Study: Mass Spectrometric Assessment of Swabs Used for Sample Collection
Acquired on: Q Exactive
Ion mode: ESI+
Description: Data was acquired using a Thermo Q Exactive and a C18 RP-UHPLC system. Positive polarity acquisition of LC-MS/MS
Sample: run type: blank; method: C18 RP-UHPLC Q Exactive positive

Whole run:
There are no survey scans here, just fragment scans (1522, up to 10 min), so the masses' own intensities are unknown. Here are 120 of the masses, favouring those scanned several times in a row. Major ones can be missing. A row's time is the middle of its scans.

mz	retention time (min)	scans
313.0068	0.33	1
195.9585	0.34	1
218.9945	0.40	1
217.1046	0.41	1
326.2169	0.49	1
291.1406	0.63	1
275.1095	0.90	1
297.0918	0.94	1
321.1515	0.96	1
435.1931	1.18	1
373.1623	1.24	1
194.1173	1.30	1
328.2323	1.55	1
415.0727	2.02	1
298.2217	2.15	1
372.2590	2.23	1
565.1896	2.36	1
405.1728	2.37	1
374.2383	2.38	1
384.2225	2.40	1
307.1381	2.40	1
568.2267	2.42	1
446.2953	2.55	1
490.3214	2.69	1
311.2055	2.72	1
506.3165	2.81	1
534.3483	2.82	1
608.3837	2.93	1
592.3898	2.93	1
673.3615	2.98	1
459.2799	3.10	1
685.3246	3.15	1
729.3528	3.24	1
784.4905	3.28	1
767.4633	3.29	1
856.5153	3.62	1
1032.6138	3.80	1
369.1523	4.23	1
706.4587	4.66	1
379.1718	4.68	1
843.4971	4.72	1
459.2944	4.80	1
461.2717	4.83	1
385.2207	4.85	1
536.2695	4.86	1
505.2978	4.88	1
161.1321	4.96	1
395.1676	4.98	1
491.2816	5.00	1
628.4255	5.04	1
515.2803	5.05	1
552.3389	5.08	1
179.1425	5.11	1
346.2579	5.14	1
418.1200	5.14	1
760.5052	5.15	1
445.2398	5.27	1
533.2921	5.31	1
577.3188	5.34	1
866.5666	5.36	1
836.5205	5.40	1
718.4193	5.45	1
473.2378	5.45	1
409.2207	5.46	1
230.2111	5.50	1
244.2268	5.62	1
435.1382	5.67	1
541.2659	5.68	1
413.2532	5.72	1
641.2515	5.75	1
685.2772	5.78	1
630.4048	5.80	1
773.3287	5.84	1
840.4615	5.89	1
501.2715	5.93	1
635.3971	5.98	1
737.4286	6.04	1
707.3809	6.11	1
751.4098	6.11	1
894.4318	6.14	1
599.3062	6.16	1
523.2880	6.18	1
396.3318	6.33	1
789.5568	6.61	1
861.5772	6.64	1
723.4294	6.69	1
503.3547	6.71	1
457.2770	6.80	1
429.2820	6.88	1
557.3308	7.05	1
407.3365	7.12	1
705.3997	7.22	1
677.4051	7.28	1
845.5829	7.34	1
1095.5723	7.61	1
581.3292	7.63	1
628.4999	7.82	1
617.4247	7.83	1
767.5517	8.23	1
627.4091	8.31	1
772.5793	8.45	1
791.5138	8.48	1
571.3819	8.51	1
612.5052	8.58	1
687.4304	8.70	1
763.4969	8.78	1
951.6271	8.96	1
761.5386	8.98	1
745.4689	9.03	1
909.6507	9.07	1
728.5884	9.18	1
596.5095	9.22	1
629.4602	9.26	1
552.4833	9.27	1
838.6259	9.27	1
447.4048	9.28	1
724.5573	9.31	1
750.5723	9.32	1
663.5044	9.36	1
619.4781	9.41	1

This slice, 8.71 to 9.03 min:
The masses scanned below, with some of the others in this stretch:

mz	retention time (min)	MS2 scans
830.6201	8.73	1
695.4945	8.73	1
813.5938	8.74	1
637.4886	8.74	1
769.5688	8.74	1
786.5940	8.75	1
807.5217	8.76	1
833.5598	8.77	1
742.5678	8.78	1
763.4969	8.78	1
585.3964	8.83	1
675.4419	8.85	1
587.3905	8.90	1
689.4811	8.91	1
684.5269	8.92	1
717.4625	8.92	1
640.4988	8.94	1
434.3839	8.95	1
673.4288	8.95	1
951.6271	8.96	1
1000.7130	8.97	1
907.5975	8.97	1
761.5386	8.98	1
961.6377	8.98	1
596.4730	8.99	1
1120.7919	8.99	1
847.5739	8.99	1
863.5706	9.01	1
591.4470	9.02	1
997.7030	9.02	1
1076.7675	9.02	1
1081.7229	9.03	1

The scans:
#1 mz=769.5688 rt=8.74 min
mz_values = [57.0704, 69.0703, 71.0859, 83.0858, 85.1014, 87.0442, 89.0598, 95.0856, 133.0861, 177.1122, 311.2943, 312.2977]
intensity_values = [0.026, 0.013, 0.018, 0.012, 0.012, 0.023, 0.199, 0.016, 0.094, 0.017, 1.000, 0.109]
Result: [M+H]+ of C40H80O13; a weak lead is CCCCCCCCCCCCCCCCCC(=O)OCCOCCOCCOCCOCCOCCOCCOCCOCCOCCOCCO or something close to it. Confidence 0.67.
Assigned peaks:
  89.0598 C4H9O2+
  311.2943 C20H39O2+

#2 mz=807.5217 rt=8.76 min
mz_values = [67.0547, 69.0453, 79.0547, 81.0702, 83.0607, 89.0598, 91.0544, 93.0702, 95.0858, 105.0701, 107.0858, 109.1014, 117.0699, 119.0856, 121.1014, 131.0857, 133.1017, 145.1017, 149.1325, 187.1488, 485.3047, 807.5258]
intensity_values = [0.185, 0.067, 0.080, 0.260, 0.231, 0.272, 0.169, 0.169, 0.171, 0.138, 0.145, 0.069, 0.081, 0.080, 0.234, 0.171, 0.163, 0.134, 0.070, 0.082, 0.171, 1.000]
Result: Elutes with scan 1, and the two masses fit one molecule, C40H80O13, as [M+H]+ there and [M+K]+ here. [M+K]+ of C40H80O13; a weak lead is CCCCCCCCCCCCCCCCCC(=O)OCCOCCOCCOCCOCCOCCOCCOCCOCCOCCOCCO or something close to it. Another ion of the same compound would help confirm this. Confidence 0.55.
Assigned peaks:
  67.0547 C5H7+
  79.0547 C6H7+
  81.0702 C6H9+
  89.0598 C4H9O2+
  91.0544 C7H7+
  93.0702 C7H9+
  95.0858 C7H11+
  105.0701 C8H9+
  107.0858 C8H11+
  109.1014 C8H13+
  117.0699 C9H9+
  119.0856 C9H11+
  121.1014 C9H13+
  145.1017 C11H13+
  149.1325 C11H17+
  187.1488 C14H19+
  807.5258 C40H80KO13+ precursor

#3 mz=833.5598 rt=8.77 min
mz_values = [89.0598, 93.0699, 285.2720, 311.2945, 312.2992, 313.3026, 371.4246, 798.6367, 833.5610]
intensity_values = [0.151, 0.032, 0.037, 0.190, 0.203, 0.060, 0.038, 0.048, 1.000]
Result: The ion is C42H82NaO14+. Another ion of the same compound would help confirm this.

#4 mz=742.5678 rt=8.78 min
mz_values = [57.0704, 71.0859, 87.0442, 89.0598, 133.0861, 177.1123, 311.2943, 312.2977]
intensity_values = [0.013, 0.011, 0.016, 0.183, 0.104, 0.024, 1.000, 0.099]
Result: [M+NH4]+ of C38H76O12; a weak lead is CCCCCCCCCCCCCCCCCC(=O)OCCOCCOCCOCCOCCOCCOCCOCCOCCOCCO or something close to it. Confidence 0.69. Likely class: Fatty Acyls.
Assigned peaks:
  89.0598 C4H9O2+
  311.2943 C20H39O2+

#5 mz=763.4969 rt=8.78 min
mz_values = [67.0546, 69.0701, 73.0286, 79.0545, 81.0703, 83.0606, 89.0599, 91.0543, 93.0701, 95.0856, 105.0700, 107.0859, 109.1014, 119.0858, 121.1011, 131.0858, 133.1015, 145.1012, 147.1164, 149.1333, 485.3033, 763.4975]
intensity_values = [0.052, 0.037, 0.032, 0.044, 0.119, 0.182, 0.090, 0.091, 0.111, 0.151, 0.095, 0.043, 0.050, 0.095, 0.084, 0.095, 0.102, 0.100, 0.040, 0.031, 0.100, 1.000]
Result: Elutes with scan 4, and together they fit one molecule, C38H76O12, as [M+NH4]+ there and [M+K]+ here. The ion is then C38H76KO12+.
Assigned peaks:
  67.0546 C5H7+
  69.0701 C5H9+
  73.0286 C3H5O2+
  79.0545 C6H7+
  81.0703 C6H9+
  89.0599 C4H9O2+
  91.0543 C7H7+
  93.0701 C7H9+
  95.0856 C7H11+
  105.0700 C8H9+
  107.0859 C8H11+
  109.1014 C8H13+
  119.0858 C9H11+
  121.1011 C9H13+
  145.1012 C11H13+
  147.1164 C11H15+
  149.1333 C11H17+
  763.4975 C38H76KO12+ precursor

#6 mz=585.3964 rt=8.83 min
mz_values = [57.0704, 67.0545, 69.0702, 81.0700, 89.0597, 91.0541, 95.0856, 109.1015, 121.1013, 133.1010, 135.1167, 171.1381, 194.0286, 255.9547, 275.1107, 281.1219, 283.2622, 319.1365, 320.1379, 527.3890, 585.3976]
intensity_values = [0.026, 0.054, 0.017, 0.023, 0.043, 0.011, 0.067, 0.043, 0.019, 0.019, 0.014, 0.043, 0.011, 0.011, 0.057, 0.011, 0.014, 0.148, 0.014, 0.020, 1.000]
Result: [M+Na]+ of C30H58O9; a weak lead is CCCCCCCCCCCCCCCCCC(=O)OCCOCCOCCOCCOCCOCC(=O)O or something close to it. A better scan would help confirm this. Confidence 0.66.
Assigned peaks:
  57.0704 C4H9+
  67.0545 C5H7+
  69.0702 C5H9+
  81.0700 C6H9+
  89.0597 C4H9O2+
  91.0541 C7H7+
  95.0856 C7H11+
  109.1015 C8H13+
  121.1013 C9H13+
  135.1167 C10H15+
  171.1381 C10H19O2+
  275.1107 C10H20NaO7+
  283.2622 C18H35O2+
  319.1365 C12H24NaO8+
  585.3976 C30H58NaO9+ precursor

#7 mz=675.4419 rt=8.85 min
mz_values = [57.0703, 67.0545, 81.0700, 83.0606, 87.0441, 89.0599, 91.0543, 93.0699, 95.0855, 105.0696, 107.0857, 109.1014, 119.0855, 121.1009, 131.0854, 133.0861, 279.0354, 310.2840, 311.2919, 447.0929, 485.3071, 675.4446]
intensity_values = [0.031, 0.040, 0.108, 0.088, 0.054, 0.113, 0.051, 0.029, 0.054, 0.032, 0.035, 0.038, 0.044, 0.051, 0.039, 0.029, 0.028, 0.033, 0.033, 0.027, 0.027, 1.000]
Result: Ion formula probably C37H64NaO9+. Another ion of the same compound would help confirm this. Confidence 0.62.
Assigned peaks:
  57.0703 C4H9+
  67.0545 C5H7+
  81.0700 C6H9+
  87.0441 C4H7O2+
  91.0543 C7H7+
  93.0699 C7H9+
  95.0855 C7H11+
  105.0696 C8H9+
  107.0857 C8H11+
  109.1014 C8H13+
  119.0855 C9H11+
  121.1009 C9H13+
  485.3071 C24H46NaO8+
  675.4446 C37H64NaO9+ precursor

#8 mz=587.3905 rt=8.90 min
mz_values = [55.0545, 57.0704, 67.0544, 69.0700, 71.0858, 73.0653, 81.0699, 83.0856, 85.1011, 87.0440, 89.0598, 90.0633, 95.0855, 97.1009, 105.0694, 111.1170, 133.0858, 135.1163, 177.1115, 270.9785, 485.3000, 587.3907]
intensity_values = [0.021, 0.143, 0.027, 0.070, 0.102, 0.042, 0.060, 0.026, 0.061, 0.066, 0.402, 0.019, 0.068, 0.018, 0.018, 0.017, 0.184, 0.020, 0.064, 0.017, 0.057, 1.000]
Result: By mass alone: 135.1163 C10H15+, 95.0855 C7H11+, 89.0598 C4H9O2+, 87.0440 C4H7O2+, 85.1011 C6H13+, 83.0856 C6H11+, 81.0699 C6H9+, 73.0653 C4H9O+, 71.0858 C5H11+, 69.0700 C5H9+, 67.0544 C5H7+, 57.0704 C4H9+, 55.0545 C4H7+. Commonly read as 89.0598 (polyethylene glycol unit), though other structures fit. Formula candidates: C30H55N2O9+, score 0.16; C33H56NaO7+, score 0.12. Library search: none.

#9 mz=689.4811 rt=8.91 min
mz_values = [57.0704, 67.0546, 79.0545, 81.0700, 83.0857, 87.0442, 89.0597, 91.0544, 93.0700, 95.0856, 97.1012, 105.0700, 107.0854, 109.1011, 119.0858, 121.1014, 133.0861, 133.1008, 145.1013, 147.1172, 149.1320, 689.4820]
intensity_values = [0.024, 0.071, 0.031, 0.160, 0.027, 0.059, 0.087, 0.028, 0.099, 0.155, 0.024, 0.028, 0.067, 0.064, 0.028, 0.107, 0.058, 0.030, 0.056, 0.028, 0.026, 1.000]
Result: By mass alone: 149.1320 C11H17+, 147.1172 C11H15+, 145.1013 C11H13+, 121.1014 C9H13+, 119.0858 C9H11+, 109.1011 C8H13+, 107.0854 C8H11+, 105.0700 C8H9+, 97.1012 C7H13+, 95.0856 C7H11+, 93.0700 C7H9+, 91.0544 C7H7+, 89.0597 C4H9O2+, 87.0442 C4H7O2+, 83.0857 C6H11+, 81.0700 C6H9+, 79.0545 C6H7+, 67.0546 C5H7+, 57.0704 C4H9+. Commonly read as 91.0544 (benzyl or tropylium), 89.0597 (polyethylene glycol unit), though other structures fit. Formula candidates: C37H69O11+, score 0.39. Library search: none.

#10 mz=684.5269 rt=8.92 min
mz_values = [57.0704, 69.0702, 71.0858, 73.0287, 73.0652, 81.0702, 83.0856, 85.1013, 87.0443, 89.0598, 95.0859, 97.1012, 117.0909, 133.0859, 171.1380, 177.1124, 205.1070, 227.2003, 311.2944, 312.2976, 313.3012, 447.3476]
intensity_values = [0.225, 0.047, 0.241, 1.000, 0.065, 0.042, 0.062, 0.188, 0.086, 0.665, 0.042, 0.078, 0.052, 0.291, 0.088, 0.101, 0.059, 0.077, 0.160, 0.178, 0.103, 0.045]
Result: By mass alone: 97.1012 C7H13+, 89.0598 C4H9O2+, 87.0443 C4H7O2+, 85.1013 C6H13+, 83.0856 C6H11+, 73.0652 C4H9O+, 73.0287 C3H5O2+, 71.0858 C5H11+, 57.0704 C4H9+. Commonly read as 89.0598 (polyethylene glycol unit), though other structures fit. Formula: undetermined. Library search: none.

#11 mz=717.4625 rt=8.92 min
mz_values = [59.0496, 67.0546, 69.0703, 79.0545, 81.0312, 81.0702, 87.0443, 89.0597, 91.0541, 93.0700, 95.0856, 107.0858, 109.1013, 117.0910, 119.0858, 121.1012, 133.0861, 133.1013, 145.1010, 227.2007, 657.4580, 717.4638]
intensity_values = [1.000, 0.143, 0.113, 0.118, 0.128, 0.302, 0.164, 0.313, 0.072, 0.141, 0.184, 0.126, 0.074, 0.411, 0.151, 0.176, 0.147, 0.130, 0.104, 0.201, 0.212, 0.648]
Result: By mass alone: 145.1010 C11H13+, 121.1012 C9H13+, 119.0858 C9H11+, 109.1013 C8H13+, 107.0858 C8H11+, 95.0856 C7H11+, 93.0700 C7H9+, 91.0541 C7H7+, 89.0597 C4H9O2+, 87.0443 C4H7O2+, 81.0702 C6H9+, 79.0545 C6H7+, 69.0703 C5H9+, 67.0546 C5H7+, 59.0496 C3H7O+. Commonly read as 89.0597 (polyethylene glycol unit), though other structures fit. Formula: undetermined. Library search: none.

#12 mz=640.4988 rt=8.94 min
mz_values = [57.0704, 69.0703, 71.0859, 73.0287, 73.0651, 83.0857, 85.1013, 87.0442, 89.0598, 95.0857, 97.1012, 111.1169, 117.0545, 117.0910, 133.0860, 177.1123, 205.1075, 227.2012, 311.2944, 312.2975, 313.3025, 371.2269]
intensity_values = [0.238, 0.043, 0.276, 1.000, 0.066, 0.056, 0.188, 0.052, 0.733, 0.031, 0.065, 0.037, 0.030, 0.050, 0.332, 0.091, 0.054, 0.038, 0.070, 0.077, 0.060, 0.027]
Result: By mass alone: 97.1012 C7H13+, 89.0598 C4H9O2+, 87.0442 C4H7O2+, 85.1013 C6H13+, 83.0857 C6H11+, 73.0651 C4H9O+, 73.0287 C3H5O2+, 71.0859 C5H11+, 57.0704 C4H9+. Commonly read as 89.0598 (polyethylene glycol unit), though other structures fit. Formula candidates: C33H70NO10+, score 0.22. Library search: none.

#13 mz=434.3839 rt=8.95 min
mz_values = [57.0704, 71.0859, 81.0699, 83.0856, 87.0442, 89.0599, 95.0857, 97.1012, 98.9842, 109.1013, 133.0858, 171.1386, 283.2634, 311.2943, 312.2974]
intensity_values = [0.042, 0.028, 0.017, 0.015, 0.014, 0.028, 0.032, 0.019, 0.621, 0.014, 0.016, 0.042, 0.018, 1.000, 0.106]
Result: The ion is C24H52NO5+. Much of the strong signal is not assigned to this ion.

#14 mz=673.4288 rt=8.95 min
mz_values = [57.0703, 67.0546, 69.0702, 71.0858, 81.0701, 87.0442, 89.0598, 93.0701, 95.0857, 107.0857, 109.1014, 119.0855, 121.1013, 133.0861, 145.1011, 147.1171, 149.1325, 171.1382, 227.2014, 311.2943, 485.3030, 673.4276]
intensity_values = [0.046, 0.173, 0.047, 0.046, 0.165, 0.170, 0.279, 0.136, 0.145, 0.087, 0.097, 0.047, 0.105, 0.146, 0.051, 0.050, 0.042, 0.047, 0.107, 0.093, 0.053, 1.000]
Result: Ion formula probably C34H66KO10+. Another ion of the same compound would help confirm this. Confidence 0.63.
Assigned peaks:
  57.0703 C4H9+
  67.0546 C5H7+
  69.0702 C5H9+
  71.0858 C5H11+
  81.0701 C6H9+
  87.0442 C4H7O2+
  93.0701 C7H9+
  95.0857 C7H11+
  107.0857 C8H11+
  109.1014 C8H13+
  119.0855 C9H11+
  121.1013 C9H13+
  145.1011 C11H13+
  147.1171 C11H15+
  149.1325 C11H17+
  171.1382 C10H19O2+
  227.2014 C14H27O2+
  311.2943 C20H39O2+
  673.4276 C34H66KO10+ precursor

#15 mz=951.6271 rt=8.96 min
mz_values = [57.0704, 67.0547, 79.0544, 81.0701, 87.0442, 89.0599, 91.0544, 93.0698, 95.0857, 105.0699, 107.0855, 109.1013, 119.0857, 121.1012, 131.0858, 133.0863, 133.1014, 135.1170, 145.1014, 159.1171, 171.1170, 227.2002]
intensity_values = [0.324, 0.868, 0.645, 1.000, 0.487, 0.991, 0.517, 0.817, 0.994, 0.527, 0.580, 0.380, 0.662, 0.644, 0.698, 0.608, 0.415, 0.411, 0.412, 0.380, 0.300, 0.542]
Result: By mass alone: 171.1170 C13H15+, 159.1171 C12H15+, 145.1014 C11H13+, 135.1170 C10H15+, 121.1012 C9H13+, 119.0857 C9H11+, 109.1013 C8H13+, 107.0855 C8H11+, 105.0699 C8H9+, 95.0857 C7H11+, 93.0698 C7H9+, 91.0544 C7H7+, 89.0599 C4H9O2+, 87.0442 C4H7O2+, 81.0701 C6H9+, 79.0544 C6H7+, 67.0547 C5H7+, 57.0704 C4H9+. Commonly read as 91.0544 (benzyl or tropylium), 89.0599 (polyethylene glycol unit), though other structures fit. Formula: undetermined. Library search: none.

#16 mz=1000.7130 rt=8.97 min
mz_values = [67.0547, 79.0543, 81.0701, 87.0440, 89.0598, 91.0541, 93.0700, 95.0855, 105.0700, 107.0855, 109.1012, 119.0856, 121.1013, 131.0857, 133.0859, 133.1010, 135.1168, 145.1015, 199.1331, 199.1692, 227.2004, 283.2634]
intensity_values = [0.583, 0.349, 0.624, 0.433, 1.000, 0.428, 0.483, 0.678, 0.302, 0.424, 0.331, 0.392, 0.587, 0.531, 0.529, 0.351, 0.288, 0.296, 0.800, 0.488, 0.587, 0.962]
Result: By mass alone: 145.1015 C11H13+, 135.1168 C10H15+, 121.1013 C9H13+, 119.0856 C9H11+, 109.1012 C8H13+, 107.0855 C8H11+, 105.0700 C8H9+, 95.0855 C7H11+, 93.0700 C7H9+, 91.0541 C7H7+, 89.0598 C4H9O2+, 87.0440 C4H7O2+, 81.0701 C6H9+, 79.0543 C6H7+, 67.0547 C5H7+. Commonly read as 91.0541 (benzyl or tropylium), 89.0598 (polyethylene glycol unit), though other structures fit. Formula: undetermined. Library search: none.

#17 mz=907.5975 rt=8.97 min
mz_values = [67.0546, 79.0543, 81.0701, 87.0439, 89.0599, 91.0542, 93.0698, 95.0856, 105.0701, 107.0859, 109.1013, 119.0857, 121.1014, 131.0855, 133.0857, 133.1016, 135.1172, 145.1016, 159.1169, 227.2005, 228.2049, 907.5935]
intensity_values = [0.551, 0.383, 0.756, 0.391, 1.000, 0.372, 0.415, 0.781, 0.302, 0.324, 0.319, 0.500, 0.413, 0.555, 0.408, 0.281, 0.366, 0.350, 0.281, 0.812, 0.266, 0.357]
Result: By mass alone: 159.1169 C12H15+, 145.1016 C11H13+, 135.1172 C10H15+, 121.1014 C9H13+, 119.0857 C9H11+, 109.1013 C8H13+, 107.0859 C8H11+, 105.0701 C8H9+, 95.0856 C7H11+, 93.0698 C7H9+, 91.0542 C7H7+, 89.0599 C4H9O2+, 87.0439 C4H7O2+, 81.0701 C6H9+, 79.0543 C6H7+, 67.0546 C5H7+. Commonly read as 91.0542 (benzyl or tropylium), 89.0599 (polyethylene glycol unit), though other structures fit. Formula: undetermined. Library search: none.

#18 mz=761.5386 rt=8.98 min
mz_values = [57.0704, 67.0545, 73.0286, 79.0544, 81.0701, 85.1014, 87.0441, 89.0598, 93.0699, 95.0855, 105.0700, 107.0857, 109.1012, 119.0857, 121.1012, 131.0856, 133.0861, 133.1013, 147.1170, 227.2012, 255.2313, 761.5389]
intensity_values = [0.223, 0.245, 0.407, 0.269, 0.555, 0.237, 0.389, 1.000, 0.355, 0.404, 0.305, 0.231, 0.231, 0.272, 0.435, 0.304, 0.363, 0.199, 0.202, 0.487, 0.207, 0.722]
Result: By mass alone: 147.1170 C11H15+, 121.1012 C9H13+, 119.0857 C9H11+, 109.1012 C8H13+, 107.0857 C8H11+, 105.0700 C8H9+, 95.0855 C7H11+, 93.0699 C7H9+, 89.0598 C4H9O2+, 87.0441 C4H7O2+, 85.1014 C6H13+, 81.0701 C6H9+, 79.0544 C6H7+, 73.0286 C3H5O2+, 67.0545 C5H7+, 57.0704 C4H9+. Commonly read as 89.0598 (polyethylene glycol unit), though other structures fit. Formula: undetermined. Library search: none.

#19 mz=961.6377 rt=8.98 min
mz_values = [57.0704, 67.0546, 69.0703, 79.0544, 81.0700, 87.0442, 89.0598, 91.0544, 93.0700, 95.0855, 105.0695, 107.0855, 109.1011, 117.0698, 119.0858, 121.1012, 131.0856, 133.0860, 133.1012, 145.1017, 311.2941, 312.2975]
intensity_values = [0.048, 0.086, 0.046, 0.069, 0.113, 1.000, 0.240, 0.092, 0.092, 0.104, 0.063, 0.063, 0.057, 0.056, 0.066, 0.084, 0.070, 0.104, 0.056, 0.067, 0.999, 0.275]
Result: By mass alone: 145.1017 C11H13+, 121.1012 C9H13+, 119.0858 C9H11+, 117.0698 C9H9+, 109.1011 C8H13+, 107.0855 C8H11+, 105.0695 C8H9+, 95.0855 C7H11+, 93.0700 C7H9+, 91.0544 C7H7+, 89.0598 C4H9O2+, 87.0442 C4H7O2+, 81.0700 C6H9+, 79.0544 C6H7+, 67.0546 C5H7+. Commonly read as 89.0598 (polyethylene glycol unit), though other structures fit. Formula: undetermined. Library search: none.

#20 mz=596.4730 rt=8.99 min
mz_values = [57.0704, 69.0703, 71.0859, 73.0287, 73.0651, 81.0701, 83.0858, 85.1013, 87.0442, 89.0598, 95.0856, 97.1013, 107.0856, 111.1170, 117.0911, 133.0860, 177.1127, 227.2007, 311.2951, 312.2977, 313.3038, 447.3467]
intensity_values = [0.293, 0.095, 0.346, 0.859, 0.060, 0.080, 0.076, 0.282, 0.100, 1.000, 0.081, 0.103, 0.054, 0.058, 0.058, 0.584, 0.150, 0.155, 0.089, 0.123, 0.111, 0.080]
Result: Formula candidates: C31H66NO9+, score 0.51. Top candidate: [M+NH4]+ of C31H62O9. Assuming C31H66NO9+: fragments: 311.2951 C20H39O2+, 227.2007 C14H27O2+, 117.0911 C6H13O2+, 111.1170 C8H15+, 107.0856 C8H11+, 97.1013 C7H13+, 95.0856 C7H11+, 87.0442 C4H7O2+, 85.1013 C6H13+, 83.0858 C6H11+, 81.0701 C6H9+, 73.0651 C4H9O+, 73.0287 C3H5O2+, 71.0859 C5H11+, 69.0703 C5H9+, 57.0704 C4H9+. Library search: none.

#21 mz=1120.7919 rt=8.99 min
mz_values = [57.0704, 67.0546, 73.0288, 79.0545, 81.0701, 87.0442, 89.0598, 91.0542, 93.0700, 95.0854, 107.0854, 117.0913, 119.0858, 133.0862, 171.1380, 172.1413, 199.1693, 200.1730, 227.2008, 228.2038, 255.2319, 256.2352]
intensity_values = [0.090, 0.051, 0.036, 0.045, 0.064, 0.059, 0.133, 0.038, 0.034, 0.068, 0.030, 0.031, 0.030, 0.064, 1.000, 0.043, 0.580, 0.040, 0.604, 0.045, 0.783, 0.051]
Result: By mass alone: 95.0854 C7H11+, 89.0598 C4H9O2+, 87.0442 C4H7O2+, 81.0701 C6H9+, 67.0546 C5H7+, 57.0704 C4H9+. Formula: undetermined. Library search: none.

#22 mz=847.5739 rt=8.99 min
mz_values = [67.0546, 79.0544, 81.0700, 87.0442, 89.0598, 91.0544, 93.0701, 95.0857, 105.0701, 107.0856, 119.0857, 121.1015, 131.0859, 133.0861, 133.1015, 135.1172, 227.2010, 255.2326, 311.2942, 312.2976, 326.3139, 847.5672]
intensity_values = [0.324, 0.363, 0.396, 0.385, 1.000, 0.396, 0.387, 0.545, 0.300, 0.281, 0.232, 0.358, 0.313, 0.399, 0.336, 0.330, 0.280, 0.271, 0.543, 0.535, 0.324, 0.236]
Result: By mass alone: 135.1172 C10H15+, 121.1015 C9H13+, 119.0857 C9H11+, 107.0856 C8H11+, 105.0701 C8H9+, 95.0857 C7H11+, 93.0701 C7H9+, 91.0544 C7H7+, 89.0598 C4H9O2+, 87.0442 C4H7O2+, 81.0700 C6H9+, 79.0544 C6H7+, 67.0546 C5H7+. Commonly read as 91.0544 (benzyl or tropylium), 89.0598 (polyethylene glycol unit), though other structures fit. Formula: undetermined. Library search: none.

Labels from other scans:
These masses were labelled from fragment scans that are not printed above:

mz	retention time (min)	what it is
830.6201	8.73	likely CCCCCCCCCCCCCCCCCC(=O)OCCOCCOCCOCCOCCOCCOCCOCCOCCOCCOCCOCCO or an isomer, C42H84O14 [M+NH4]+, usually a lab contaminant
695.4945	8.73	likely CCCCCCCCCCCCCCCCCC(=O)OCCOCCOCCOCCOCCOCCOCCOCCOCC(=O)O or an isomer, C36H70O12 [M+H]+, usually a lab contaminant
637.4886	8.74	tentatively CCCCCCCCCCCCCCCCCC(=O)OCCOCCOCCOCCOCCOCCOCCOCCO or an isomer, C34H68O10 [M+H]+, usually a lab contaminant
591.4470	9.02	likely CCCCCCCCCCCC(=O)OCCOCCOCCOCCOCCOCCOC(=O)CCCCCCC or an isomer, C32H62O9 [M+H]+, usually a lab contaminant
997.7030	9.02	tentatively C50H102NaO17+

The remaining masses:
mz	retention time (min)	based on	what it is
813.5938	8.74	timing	probably [M+H]+ of the molecule that gives 830.6201 (C42H84O14), usually a lab contaminant
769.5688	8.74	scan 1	tentatively CCCCCCCCCCCCCCCCCC(=O)OCCOCCOCCOCCOCCOCCOCCOCCOCCOCCOCCO or an isomer, C40H80O13 [M+H]+, usually a lab contaminant
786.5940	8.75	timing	probably [M+NH4]+ of the molecule that gives 769.5688 (C40H80O13), usually a lab contaminant
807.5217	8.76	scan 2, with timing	probably [M+K]+ of the molecule that gives 769.5688 (C40H80O13), usually a lab contaminant
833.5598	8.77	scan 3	probably C42H82NaO14+
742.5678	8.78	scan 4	tentatively CCCCCCCCCCCCCCCCCC(=O)OCCOCCOCCOCCOCCOCCOCCOCCOCCOCCO or an isomer, C38H76O12 [M+NH4]+, usually a lab contaminant
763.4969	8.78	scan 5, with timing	probably [M+K]+ of the molecule that gives 742.5678 (C38H76O12), usually a lab contaminant
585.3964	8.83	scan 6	tentatively CCCCCCCCCCCCCCCCCC(=O)OCCOCCOCCOCCOCCOCC(=O)O or an isomer, C30H58O9 [M+Na]+, usually a lab contaminant
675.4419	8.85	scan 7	tentatively C37H64NaO9+
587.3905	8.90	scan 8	no label
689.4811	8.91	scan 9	no label
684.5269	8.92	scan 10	no label
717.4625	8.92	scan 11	no label
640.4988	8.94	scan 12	no label
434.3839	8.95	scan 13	probably C24H52NO5+ (the spectrum may be mixed)
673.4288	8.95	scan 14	tentatively C34H66KO10+
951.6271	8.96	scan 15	no label
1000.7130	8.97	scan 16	no label
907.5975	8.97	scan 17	no label
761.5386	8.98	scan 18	no label
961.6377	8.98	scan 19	no label
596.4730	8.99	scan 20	no label
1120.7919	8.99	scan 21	no label
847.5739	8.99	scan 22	no label
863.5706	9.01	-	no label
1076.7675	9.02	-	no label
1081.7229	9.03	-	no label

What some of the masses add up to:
- At 8.73 min, 2 masses probably come from one molecule, likely CCCCCCCCCCCCCCCCCC(=O)OCCOCCOCCOCCOCCOCCOCCOCCOCCOCCOCCOCCO or an isomer (C42H84O14), usually a lab contaminant: 830.6201 [M+NH4]+ and 813.5938 [M+H]+.
- At 8.74 min, 3 masses probably come from one molecule, tentatively CCCCCCCCCCCCCCCCCC(=O)OCCOCCOCCOCCOCCOCCOCCOCCOCCOCCOCCO or an isomer (C40H80O13), usually a lab contaminant: 769.5688 [M+H]+, 786.5940 [M+NH4]+ and 807.5217 [M+K]+.
- At 8.78 min, 2 masses probably come from one molecule, tentatively CCCCCCCCCCCCCCCCCC(=O)OCCOCCOCCOCCOCCOCCOCCOCCOCCOCCO or an isomer (C38H76O12), usually a lab contaminant: 742.5678 [M+NH4]+ and 763.4969 [M+K]+.